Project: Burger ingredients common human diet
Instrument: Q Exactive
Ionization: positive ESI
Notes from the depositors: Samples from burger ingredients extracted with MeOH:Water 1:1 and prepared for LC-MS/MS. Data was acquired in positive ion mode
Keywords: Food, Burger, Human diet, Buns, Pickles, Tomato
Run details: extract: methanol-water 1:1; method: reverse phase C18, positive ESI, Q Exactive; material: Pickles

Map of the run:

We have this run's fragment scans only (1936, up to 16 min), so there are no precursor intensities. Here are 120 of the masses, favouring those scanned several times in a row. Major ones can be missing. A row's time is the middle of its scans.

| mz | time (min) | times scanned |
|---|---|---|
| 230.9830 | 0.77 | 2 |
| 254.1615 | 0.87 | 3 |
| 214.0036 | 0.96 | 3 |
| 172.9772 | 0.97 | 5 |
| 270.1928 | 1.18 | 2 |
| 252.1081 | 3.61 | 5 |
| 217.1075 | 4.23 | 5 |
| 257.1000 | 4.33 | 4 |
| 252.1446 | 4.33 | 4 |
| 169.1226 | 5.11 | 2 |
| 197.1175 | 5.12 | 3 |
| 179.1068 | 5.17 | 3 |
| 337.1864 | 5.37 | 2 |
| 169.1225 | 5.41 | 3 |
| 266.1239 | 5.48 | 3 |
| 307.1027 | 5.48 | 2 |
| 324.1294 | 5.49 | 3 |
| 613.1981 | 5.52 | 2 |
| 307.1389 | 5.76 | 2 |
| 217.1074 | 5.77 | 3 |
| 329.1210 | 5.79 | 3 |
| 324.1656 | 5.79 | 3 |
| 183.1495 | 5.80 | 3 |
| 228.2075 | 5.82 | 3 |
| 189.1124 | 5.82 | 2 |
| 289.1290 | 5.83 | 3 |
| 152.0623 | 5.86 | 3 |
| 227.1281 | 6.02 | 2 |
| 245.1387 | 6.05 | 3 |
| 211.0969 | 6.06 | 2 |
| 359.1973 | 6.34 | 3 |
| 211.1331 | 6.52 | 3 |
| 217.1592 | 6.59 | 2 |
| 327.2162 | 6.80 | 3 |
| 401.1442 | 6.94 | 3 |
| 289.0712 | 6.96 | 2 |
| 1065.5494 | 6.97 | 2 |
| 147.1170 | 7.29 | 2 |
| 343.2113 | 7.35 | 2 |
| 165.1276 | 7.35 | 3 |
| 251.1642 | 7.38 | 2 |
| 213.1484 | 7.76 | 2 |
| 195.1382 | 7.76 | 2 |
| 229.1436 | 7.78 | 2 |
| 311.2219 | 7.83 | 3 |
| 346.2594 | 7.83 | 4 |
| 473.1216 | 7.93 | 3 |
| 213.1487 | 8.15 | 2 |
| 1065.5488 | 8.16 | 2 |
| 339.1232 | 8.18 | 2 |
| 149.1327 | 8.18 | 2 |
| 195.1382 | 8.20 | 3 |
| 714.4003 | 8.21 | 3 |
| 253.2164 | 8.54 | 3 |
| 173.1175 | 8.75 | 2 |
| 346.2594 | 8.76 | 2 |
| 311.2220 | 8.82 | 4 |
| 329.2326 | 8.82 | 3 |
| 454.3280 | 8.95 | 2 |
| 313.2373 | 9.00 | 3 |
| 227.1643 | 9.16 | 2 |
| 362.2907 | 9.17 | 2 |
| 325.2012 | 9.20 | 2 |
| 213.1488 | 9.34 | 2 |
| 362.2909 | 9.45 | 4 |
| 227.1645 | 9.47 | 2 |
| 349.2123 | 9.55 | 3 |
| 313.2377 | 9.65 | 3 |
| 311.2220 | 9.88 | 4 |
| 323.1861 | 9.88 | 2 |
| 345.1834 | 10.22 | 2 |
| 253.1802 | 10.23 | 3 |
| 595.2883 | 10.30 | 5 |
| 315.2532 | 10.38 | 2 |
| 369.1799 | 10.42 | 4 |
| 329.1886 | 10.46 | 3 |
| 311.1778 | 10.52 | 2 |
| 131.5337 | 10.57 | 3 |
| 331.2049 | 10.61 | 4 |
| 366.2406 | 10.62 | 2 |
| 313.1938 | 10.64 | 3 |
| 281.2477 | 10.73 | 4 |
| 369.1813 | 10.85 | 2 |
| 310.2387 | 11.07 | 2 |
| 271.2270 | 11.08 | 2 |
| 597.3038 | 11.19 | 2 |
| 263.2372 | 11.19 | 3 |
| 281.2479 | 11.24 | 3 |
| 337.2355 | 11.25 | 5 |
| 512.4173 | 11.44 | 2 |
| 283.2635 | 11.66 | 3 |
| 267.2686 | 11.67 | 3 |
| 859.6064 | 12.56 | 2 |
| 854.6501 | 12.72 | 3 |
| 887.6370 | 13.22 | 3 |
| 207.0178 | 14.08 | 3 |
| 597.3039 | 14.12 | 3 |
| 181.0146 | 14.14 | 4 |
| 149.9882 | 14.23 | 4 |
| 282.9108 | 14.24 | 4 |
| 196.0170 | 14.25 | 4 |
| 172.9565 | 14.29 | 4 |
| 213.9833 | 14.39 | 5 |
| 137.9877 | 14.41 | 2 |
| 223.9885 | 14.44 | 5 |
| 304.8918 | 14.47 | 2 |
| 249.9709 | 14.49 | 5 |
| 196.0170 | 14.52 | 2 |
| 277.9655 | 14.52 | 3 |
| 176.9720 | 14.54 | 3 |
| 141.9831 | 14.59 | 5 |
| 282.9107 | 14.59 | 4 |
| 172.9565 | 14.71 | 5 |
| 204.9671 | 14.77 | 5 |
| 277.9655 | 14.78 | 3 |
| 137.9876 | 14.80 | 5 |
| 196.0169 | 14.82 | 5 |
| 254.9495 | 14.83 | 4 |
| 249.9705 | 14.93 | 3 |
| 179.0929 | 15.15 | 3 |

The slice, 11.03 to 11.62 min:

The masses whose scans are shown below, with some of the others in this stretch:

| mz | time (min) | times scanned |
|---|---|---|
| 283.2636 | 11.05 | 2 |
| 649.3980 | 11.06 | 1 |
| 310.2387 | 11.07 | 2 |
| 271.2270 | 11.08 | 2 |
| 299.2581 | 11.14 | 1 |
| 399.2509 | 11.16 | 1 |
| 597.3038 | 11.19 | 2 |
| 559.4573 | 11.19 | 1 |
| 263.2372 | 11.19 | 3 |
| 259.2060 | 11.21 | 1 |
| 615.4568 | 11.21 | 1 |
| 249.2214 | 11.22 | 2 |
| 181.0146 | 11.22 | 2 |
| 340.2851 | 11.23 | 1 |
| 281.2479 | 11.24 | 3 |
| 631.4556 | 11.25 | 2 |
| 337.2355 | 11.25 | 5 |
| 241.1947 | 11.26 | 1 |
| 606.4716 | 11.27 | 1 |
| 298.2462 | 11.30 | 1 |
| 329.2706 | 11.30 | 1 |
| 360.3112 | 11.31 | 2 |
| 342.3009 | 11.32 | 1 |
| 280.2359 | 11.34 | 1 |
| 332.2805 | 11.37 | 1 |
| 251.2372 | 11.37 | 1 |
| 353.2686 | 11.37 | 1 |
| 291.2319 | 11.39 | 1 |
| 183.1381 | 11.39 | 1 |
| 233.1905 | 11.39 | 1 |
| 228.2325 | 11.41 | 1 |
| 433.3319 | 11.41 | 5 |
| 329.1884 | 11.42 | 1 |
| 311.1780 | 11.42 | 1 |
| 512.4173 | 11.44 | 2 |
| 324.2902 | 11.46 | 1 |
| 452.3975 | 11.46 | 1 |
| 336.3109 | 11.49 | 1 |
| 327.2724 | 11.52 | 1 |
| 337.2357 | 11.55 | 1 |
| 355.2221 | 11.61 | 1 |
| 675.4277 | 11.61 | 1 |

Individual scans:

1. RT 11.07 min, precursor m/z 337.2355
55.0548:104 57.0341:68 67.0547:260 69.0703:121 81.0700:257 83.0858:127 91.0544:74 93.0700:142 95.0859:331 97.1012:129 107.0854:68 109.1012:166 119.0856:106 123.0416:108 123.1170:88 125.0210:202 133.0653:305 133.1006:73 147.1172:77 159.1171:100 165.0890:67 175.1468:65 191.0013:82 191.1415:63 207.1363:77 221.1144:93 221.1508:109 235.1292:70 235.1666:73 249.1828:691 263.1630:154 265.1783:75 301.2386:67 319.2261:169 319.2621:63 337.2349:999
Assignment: Ion formula probably C18H34NaO4+. A better scan would help confirm this.
Peaks: 55.0548 C4H7+; 57.0341 C3H5O+; 67.0547 C5H7+; 69.0703 C5H9+; 81.0700 C6H9+; 83.0858 C6H11+; 91.0544 C7H7+; 93.0700 C7H9+; 95.0859 C7H11+; 97.1012 C7H13+; 107.0854 C8H11+; 109.1012 C8H13+; 119.0856 C9H11+; 123.0416 C5H8NaO2+; 123.1170 C9H15+; 125.0210 C4H6NaO3+; 133.0653 C9H9O+; 147.1172 C11H15+; 159.1171 C12H15+; 165.0890 C8H14NaO2+; 191.1415 C11H20NaO+; 207.1363 C11H20NaO2+; 221.1144 C11H18NaO3+; 221.1508 C12H22NaO2+; 235.1666 C13H24NaO2+; 249.1828 C14H26NaO2+; 263.1630 C14H24NaO3+; 265.1783 C14H26NaO3+; 301.2386 C17H33O4+; 337.2349 precursor

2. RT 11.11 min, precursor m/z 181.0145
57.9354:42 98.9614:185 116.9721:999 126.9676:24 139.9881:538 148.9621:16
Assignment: Reads as inorganic or metal-containing ion.

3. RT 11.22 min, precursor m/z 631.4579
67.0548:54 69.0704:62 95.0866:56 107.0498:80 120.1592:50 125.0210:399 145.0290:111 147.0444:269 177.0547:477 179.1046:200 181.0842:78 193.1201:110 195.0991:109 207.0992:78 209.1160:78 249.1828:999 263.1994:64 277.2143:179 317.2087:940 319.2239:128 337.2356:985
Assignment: By mass alone: 107.0498 C7H7O+, 69.0704 C5H9+, 67.0548 C5H7+.

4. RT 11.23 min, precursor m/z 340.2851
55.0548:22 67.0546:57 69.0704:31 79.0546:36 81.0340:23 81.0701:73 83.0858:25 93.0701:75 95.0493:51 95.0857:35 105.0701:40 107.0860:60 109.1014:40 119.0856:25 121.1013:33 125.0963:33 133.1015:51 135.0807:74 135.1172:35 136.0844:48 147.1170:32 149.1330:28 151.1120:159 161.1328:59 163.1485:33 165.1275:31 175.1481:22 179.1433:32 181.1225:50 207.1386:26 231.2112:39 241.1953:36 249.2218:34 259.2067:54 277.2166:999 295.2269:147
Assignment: Likely formula C20H34O3 ([M+NH4]+, ion C20H38NO3+).
Peaks: 67.0546 C5H7+; 81.0701 C6H9+; 93.0701 C7H9+; 95.0493 C6H7O+; 105.0701 C8H9+; 107.0860 C8H11+; 109.1014 C8H13+; 135.0807 C9H11O+; 151.1120 C10H15O+; 161.1328 C12H17+; 181.1225 C11H17O2+; 259.2067 C18H27O+; 277.2166 C18H29O2+; 295.2269 C18H31O3+

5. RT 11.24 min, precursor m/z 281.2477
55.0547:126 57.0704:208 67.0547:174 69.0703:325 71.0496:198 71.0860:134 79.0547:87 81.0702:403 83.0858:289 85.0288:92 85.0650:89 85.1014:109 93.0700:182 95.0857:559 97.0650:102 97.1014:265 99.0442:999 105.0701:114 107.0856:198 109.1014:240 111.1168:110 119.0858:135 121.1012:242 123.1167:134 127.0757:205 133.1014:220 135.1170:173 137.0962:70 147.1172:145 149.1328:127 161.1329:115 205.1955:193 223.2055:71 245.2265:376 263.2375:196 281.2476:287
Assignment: The ion is C18H33O2+.
Peaks: 55.0547 C4H7+; 57.0704 C4H9+; 67.0547 C5H7+; 69.0703 C5H9+; 71.0496 C4H7O+; 71.0860 C5H11+; 79.0547 C6H7+; 81.0702 C6H9+; 83.0858 C6H11+; 85.0288 C4H5O2+; 85.0650 C5H9O+; 85.1014 C6H13+; 93.0700 C7H9+; 95.0857 C7H11+; 97.0650 C6H9O+; 97.1014 C7H13+; 99.0442 C5H7O2+; 105.0701 C8H9+; 107.0856 C8H11+; 109.1014 C8H13+; 111.1168 C8H15+; 119.0858 C9H11+; 123.1167 C9H15+; 127.0757 C7H11O2+; 135.1170 C10H15+; 137.0962 C9H13O+; 147.1172 C11H15+; 149.1328 C11H17+; 205.1955 C15H25+; 223.2055 C15H27O+; 245.2265 C18H29+; 263.2375 C18H31O+; 281.2476 precursor

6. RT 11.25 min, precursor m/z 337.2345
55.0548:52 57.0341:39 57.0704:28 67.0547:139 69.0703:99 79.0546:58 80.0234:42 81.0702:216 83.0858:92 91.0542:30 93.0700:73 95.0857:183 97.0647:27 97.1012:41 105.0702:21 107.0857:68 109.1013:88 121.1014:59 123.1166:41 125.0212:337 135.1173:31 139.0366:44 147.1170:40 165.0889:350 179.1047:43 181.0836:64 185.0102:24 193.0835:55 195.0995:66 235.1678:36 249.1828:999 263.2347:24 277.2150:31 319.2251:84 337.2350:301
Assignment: Ion formula probably C18H34NaO4+. This ion alone may not settle the call.
Peaks: 55.0548 C4H7+; 67.0547 C5H7+; 69.0703 C5H9+; 79.0546 C6H7+; 81.0702 C6H9+; 83.0858 C6H11+; 93.0700 C7H9+; 95.0857 C7H11+; 97.1012 C7H13+; 107.0857 C8H11+; 109.1013 C8H13+; 123.1166 C9H15+; 125.0212 C4H6NaO3+; 139.0366 C5H8NaO3+; 147.1170 C11H15+; 165.0889 C8H14NaO2+; 179.1047 C9H16NaO2+; 181.0836 C8H14NaO3+; 193.0835 C9H14NaO3+; 195.0995 C9H16NaO3+; 249.1828 C14H26NaO2+; 319.2251 C18H32NaO3+; 337.2350 precursor

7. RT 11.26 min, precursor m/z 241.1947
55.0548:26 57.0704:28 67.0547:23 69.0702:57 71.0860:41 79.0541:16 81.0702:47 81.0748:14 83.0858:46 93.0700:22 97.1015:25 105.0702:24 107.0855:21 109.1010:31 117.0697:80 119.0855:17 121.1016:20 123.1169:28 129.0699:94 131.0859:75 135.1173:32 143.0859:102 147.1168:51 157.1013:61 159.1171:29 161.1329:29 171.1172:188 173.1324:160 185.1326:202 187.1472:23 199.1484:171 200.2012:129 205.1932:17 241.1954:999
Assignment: The ion is C18H25+.
Peaks: 55.0548 C4H7+; 57.0704 C4H9+; 67.0547 C5H7+; 69.0702 C5H9+; 71.0860 C5H11+; 79.0541 C6H7+; 81.0702 C6H9+; 83.0858 C6H11+; 93.0700 C7H9+; 97.1015 C7H13+; 105.0702 C8H9+; 107.0855 C8H11+; 109.1010 C8H13+; 117.0697 C9H9+; 119.0855 C9H11+; 123.1169 C9H15+; 129.0699 C10H9+; 131.0859 C10H11+; 135.1173 C10H15+; 143.0859 C11H11+; 147.1168 C11H15+; 157.1013 C12H13+; 159.1171 C12H15+; 161.1329 C12H17+; 171.1172 C13H15+; 173.1324 C13H17+; 185.1326 C14H17+; 199.1484 C15H19+; 241.1954 precursor

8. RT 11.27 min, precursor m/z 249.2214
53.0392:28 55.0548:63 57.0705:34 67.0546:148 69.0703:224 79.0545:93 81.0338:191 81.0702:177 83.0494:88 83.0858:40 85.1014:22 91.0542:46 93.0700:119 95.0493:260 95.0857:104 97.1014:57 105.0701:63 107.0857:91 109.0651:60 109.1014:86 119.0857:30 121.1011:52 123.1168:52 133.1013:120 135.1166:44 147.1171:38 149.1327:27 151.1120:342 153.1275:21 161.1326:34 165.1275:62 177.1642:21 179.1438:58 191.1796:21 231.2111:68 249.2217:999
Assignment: The ion is C17H29O+.
Peaks: 53.0392 C4H5+; 55.0548 C4H7+; 57.0705 C4H9+; 67.0546 C5H7+; 69.0703 C5H9+; 79.0545 C6H7+; 81.0338 C5H5O+; 81.0702 C6H9+; 83.0494 C5H7O+; 83.0858 C6H11+; 85.1014 C6H13+; 91.0542 C7H7+; 93.0700 C7H9+; 95.0493 C6H7O+; 95.0857 C7H11+; 97.1014 C7H13+; 105.0701 C8H9+; 107.0857 C8H11+; 109.0651 C7H9O+; 109.1014 C8H13+; 119.0857 C9H11+; 123.1168 C9H15+; 135.1166 C10H15+; 147.1171 C11H15+; 149.1327 C11H17+; 151.1120 C10H15O+; 153.1275 C10H17O+; 161.1326 C12H17+; 165.1275 C11H17O+; 177.1642 C13H21+; 179.1438 C12H19O+; 191.1796 C14H23+; 231.2111 C17H27+; 249.2217 precursor

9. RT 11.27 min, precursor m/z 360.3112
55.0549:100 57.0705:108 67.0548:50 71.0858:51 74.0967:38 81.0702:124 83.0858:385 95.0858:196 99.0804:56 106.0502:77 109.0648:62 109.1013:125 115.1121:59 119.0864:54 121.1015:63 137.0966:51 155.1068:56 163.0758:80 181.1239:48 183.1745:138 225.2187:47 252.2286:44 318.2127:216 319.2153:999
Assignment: Ion formula probably C20H42NO4+. This ion alone may not settle the call. Some main peaks are unassigned, so the spectrum may be mixed.

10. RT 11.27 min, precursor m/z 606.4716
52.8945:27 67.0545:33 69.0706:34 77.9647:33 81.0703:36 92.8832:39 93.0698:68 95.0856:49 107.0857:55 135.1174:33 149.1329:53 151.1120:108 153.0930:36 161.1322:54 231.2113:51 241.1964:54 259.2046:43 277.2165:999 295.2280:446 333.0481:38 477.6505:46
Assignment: Tentatively the lipid FA 18:3;O (C18H30O3, [2M+NH4]+). This ion alone may not settle the call.
Peaks: 93.0698 C7H9+; 95.0856 C7H11+; 107.0857 C8H11+; 149.1329 C11H17+; 151.1120 C10H15O+; 161.1322 C12H17+; 231.2113 C17H27+; 241.1964 C18H25+; 277.2165 C18H29O2+; 295.2280 C18H31O3+

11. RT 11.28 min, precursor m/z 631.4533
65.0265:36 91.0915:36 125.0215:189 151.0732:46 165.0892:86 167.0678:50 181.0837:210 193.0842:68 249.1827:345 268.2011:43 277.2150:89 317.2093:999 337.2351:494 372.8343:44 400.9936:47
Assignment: Ion formula probably C33H63N2O9+. This ion alone may not settle the call.

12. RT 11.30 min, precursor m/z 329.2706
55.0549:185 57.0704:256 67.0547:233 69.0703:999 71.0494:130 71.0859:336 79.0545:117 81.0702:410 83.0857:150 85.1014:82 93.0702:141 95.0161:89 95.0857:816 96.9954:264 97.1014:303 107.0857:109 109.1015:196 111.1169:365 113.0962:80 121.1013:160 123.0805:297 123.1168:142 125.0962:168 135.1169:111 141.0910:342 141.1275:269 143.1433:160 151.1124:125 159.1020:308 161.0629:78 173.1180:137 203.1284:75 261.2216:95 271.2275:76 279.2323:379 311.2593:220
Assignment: Likely formula C19H36O4 ([M+H]+, ion C19H37O4+).
Peaks: 55.0549 C4H7+; 57.0704 C4H9+; 67.0547 C5H7+; 69.0703 C5H9+; 71.0494 C4H7O+; 71.0859 C5H11+; 79.0545 C6H7+; 81.0702 C6H9+; 83.0857 C6H11+; 85.1014 C6H13+; 93.0702 C7H9+; 95.0857 C7H11+; 97.1014 C7H13+; 107.0857 C8H11+; 109.1015 C8H13+; 111.1169 C8H15+; 113.0962 C7H13O+; 123.0805 C8H11O+; 123.1168 C9H15+; 125.0962 C8H13O+; 135.1169 C10H15+; 141.0910 C8H13O2+; 141.1275 C9H17O+; 143.1433 C9H19O+; 151.1124 C10H15O+; 159.1020 C8H15O3+; 173.1180 C9H17O3+; 203.1284 C10H19O4+; 261.2216 C18H29O+; 271.2275 C16H31O3+; 279.2323 C18H31O2+; 311.2593 C19H35O3+

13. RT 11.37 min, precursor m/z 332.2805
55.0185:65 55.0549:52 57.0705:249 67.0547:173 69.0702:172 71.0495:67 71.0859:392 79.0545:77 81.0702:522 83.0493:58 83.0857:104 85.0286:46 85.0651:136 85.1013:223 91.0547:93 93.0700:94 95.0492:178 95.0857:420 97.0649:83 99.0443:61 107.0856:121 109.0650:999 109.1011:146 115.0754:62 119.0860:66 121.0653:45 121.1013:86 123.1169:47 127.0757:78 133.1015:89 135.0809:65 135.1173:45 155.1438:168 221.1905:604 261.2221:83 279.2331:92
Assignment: Likely formula C18H34O4 ([M+NH4]+, ion C18H38NO4+).
Peaks: 55.0185 C3H3O+; 55.0549 C4H7+; 57.0705 C4H9+; 67.0547 C5H7+; 69.0702 C5H9+; 71.0495 C4H7O+; 71.0859 C5H11+; 79.0545 C6H7+; 81.0702 C6H9+; 83.0493 C5H7O+; 83.0857 C6H11+; 85.0286 C4H5O2+; 85.0651 C5H9O+; 85.1013 C6H13+; 91.0547 C7H7+; 93.0700 C7H9+; 95.0492 C6H7O+; 95.0857 C7H11+; 97.0649 C6H9O+; 99.0443 C5H7O2+; 107.0856 C8H11+; 109.0650 C7H9O+; 109.1011 C8H13+; 115.0754 C6H11O2+; 119.0860 C9H11+; 121.0653 C8H9O+; 123.1169 C9H15+; 127.0757 C7H11O2+; 135.0809 C9H11O+; 135.1173 C10H15+; 155.1438 C10H19O+; 221.1905 C15H25O+; 261.2221 C18H29O+; 279.2331 C18H31O2+

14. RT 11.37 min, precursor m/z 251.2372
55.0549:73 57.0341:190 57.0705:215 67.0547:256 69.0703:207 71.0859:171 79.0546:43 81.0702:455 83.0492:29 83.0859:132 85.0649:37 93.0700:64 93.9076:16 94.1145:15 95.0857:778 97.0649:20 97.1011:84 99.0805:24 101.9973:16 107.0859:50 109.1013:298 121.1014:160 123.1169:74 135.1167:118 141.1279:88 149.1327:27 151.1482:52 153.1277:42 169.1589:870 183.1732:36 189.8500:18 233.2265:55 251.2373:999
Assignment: The ion is C17H31O+. Likely class: Organooxygen compounds.
Peaks: 55.0549 C4H7+; 57.0341 C3H5O+; 57.0705 C4H9+; 67.0547 C5H7+; 69.0703 C5H9+; 71.0859 C5H11+; 79.0546 C6H7+; 81.0702 C6H9+; 83.0859 C6H11+; 85.0649 C5H9O+; 93.0700 C7H9+; 95.0857 C7H11+; 97.1011 C7H13+; 107.0859 C8H11+; 109.1013 C8H13+; 123.1169 C9H15+; 135.1167 C10H15+; 141.1279 C9H17O+; 151.1482 C11H19+; 153.1277 C10H17O+; 169.1589 C11H21O+; 233.2265 C17H29+; 251.2373 precursor

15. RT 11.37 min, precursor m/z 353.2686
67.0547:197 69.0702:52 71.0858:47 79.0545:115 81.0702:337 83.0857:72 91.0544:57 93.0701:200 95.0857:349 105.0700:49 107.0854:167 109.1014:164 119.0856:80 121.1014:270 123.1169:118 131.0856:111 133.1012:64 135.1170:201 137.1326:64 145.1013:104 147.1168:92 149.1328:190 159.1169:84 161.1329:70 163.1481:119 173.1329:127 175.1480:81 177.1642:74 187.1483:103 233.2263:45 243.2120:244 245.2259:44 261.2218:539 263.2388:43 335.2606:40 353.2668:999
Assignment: MG 18:3, C21H36O4, [M+H]+ (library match).
Peaks: 67.0547 C5H7+; 69.0702 C5H9+; 79.0545 C6H7+; 81.0702 C6H9+; 83.0857 C6H11+; 91.0544 C7H7+; 93.0701 C7H9+; 95.0857 C7H11+; 105.0700 C8H9+; 107.0854 C8H11+; 109.1014 C8H13+; 119.0856 C9H11+; 123.1169 C9H15+; 131.0856 C10H11+; 135.1170 C10H15+; 137.1326 C10H17+; 145.1013 C11H13+; 147.1168 C11H15+; 149.1328 C11H17+; 159.1169 C12H15+; 161.1329 C12H17+; 163.1481 C12H19+; 173.1329 C13H17+; 175.1480 C13H19+; 177.1642 C13H21+; 187.1483 C14H19+; 233.2263 C17H29+; 243.2120 C18H27+; 261.2218 C18H29O+; 353.2668 precursor

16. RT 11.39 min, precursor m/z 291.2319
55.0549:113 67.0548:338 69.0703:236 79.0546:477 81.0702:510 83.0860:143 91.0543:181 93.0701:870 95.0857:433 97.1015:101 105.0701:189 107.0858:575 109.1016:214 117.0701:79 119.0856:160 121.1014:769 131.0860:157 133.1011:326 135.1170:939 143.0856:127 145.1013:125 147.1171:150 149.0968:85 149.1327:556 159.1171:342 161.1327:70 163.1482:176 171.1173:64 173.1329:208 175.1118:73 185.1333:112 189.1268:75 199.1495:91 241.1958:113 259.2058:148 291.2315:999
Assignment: The ion is C19H31O2+.
Peaks: 55.0549 C4H7+; 67.0548 C5H7+; 69.0703 C5H9+; 79.0546 C6H7+; 81.0702 C6H9+; 83.0860 C6H11+; 91.0543 C7H7+; 93.0701 C7H9+; 95.0857 C7H11+; 97.1015 C7H13+; 105.0701 C8H9+; 107.0858 C8H11+; 109.1016 C8H13+; 117.0701 C9H9+; 119.0856 C9H11+; 131.0860 C10H11+; 135.1170 C10H15+; 143.0856 C11H11+; 145.1013 C11H13+; 147.1171 C11H15+; 149.0968 C10H13O+; 149.1327 C11H17+; 159.1171 C12H15+; 161.1327 C12H17+; 163.1482 C12H19+; 173.1329 C13H17+; 175.1118 C12H15O+; 189.1268 C13H17O+; 241.1958 C18H25+; 259.2058 C18H27O+; 291.2315 precursor

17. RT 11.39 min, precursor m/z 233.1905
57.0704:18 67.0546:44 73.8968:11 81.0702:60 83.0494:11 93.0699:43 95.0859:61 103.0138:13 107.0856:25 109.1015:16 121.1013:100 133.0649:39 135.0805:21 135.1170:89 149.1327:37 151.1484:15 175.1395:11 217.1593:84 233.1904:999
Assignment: The ion is C16H25O+.
Peaks: 57.0704 C4H9+; 67.0546 C5H7+; 81.0702 C6H9+; 83.0494 C5H7O+; 93.0699 C7H9+; 95.0859 C7H11+; 107.0856 C8H11+; 109.1015 C8H13+; 133.0649 C9H9O+; 135.0805 C9H11O+; 135.1170 C10H15+; 149.1327 C11H17+; 151.1484 C11H19+; 217.1593 C15H21O+; 233.1904 precursor

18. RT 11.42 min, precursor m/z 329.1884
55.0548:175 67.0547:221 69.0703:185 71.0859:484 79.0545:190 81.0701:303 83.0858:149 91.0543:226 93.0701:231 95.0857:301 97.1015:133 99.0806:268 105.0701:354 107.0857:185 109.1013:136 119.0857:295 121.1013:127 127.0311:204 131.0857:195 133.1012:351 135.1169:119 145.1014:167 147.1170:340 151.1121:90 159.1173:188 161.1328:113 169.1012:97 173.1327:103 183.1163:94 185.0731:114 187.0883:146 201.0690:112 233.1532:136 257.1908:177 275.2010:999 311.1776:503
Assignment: Ion formula probably C19H30KO2+. This ion alone may not settle the call.
Peaks: 55.0548 C4H7+; 67.0547 C5H7+; 69.0703 C5H9+; 71.0859 C5H11+; 79.0545 C6H7+; 81.0701 C6H9+; 83.0858 C6H11+; 91.0543 C7H7+; 93.0701 C7H9+; 95.0857 C7H11+; 97.1015 C7H13+; 99.0806 C6H11O+; 105.0701 C8H9+; 107.0857 C8H11+; 109.1013 C8H13+; 119.0857 C9H11+; 131.0857 C10H11+; 135.1169 C10H15+; 145.1014 C11H13+; 147.1170 C11H15+; 151.1121 C10H15O+; 159.1173 C12H15+; 161.1328 C12H17+; 169.1012 C13H13+; 173.1327 C13H17+; 185.0731 C11H14K+; 187.0883 C11H16K+; 233.1532 C15H21O2+; 257.1908 C18H25O+; 275.2010 C18H27O2+; 311.1776 C19H28KO+

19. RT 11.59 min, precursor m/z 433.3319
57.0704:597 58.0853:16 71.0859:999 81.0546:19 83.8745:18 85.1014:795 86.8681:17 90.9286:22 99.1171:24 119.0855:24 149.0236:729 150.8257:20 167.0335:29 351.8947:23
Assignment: The ion is C27H45O4+.
Peaks: 57.0704 C4H9+; 71.0859 C5H11+; 85.1014 C6H13+; 149.0236 C8H5O3+

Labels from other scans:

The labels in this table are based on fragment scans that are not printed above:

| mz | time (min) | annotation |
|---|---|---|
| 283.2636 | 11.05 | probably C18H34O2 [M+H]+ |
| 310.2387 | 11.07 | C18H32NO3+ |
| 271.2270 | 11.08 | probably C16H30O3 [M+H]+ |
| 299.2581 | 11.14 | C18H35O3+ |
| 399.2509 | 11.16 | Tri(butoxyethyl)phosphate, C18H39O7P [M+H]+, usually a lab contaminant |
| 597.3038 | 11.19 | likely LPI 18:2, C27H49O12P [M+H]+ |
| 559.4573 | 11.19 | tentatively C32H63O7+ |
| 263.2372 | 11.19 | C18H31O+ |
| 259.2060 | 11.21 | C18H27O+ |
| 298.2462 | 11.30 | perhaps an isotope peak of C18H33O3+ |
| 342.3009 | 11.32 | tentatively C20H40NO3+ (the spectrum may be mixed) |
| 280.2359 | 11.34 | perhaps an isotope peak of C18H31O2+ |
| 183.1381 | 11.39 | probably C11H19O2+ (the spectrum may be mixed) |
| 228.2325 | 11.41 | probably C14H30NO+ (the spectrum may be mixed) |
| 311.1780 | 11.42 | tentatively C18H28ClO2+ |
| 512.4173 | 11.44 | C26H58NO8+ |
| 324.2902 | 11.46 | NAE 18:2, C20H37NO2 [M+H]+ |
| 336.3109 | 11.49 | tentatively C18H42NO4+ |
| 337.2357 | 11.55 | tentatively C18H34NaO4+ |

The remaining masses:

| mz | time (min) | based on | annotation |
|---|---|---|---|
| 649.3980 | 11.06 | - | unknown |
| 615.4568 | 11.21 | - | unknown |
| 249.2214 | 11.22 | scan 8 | C17H29O+ |
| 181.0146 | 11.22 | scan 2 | probably an inorganic or metal-containing ion |
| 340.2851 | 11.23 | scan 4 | probably C20H34O3 [M+NH4]+ |
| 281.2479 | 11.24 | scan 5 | C18H33O2+ |
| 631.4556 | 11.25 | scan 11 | tentatively C33H63N2O9+ |
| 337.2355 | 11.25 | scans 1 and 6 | tentatively C18H34NaO4+ |
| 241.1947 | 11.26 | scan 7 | C18H25+ |
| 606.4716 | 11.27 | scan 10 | tentatively FA 18:3;O, C18H30O3 [2M+NH4]+ |
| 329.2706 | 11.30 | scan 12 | probably C19H36O4 [M+H]+ |
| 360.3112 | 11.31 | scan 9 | tentatively C20H42NO4+ (the spectrum may be mixed) |
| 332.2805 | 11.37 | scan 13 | probably C18H34O4 [M+NH4]+ |
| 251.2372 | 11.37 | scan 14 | C17H31O+ |
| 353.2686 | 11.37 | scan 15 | putatively MG 18:3, C21H36O4 [M+H]+ |
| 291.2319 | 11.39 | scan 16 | C19H31O2+ |
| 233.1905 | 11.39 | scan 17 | C16H25O+ |
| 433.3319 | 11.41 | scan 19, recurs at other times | C27H45O4+ (perhaps background, or a peak's tail) |
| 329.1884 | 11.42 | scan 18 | tentatively C19H30KO2+ |
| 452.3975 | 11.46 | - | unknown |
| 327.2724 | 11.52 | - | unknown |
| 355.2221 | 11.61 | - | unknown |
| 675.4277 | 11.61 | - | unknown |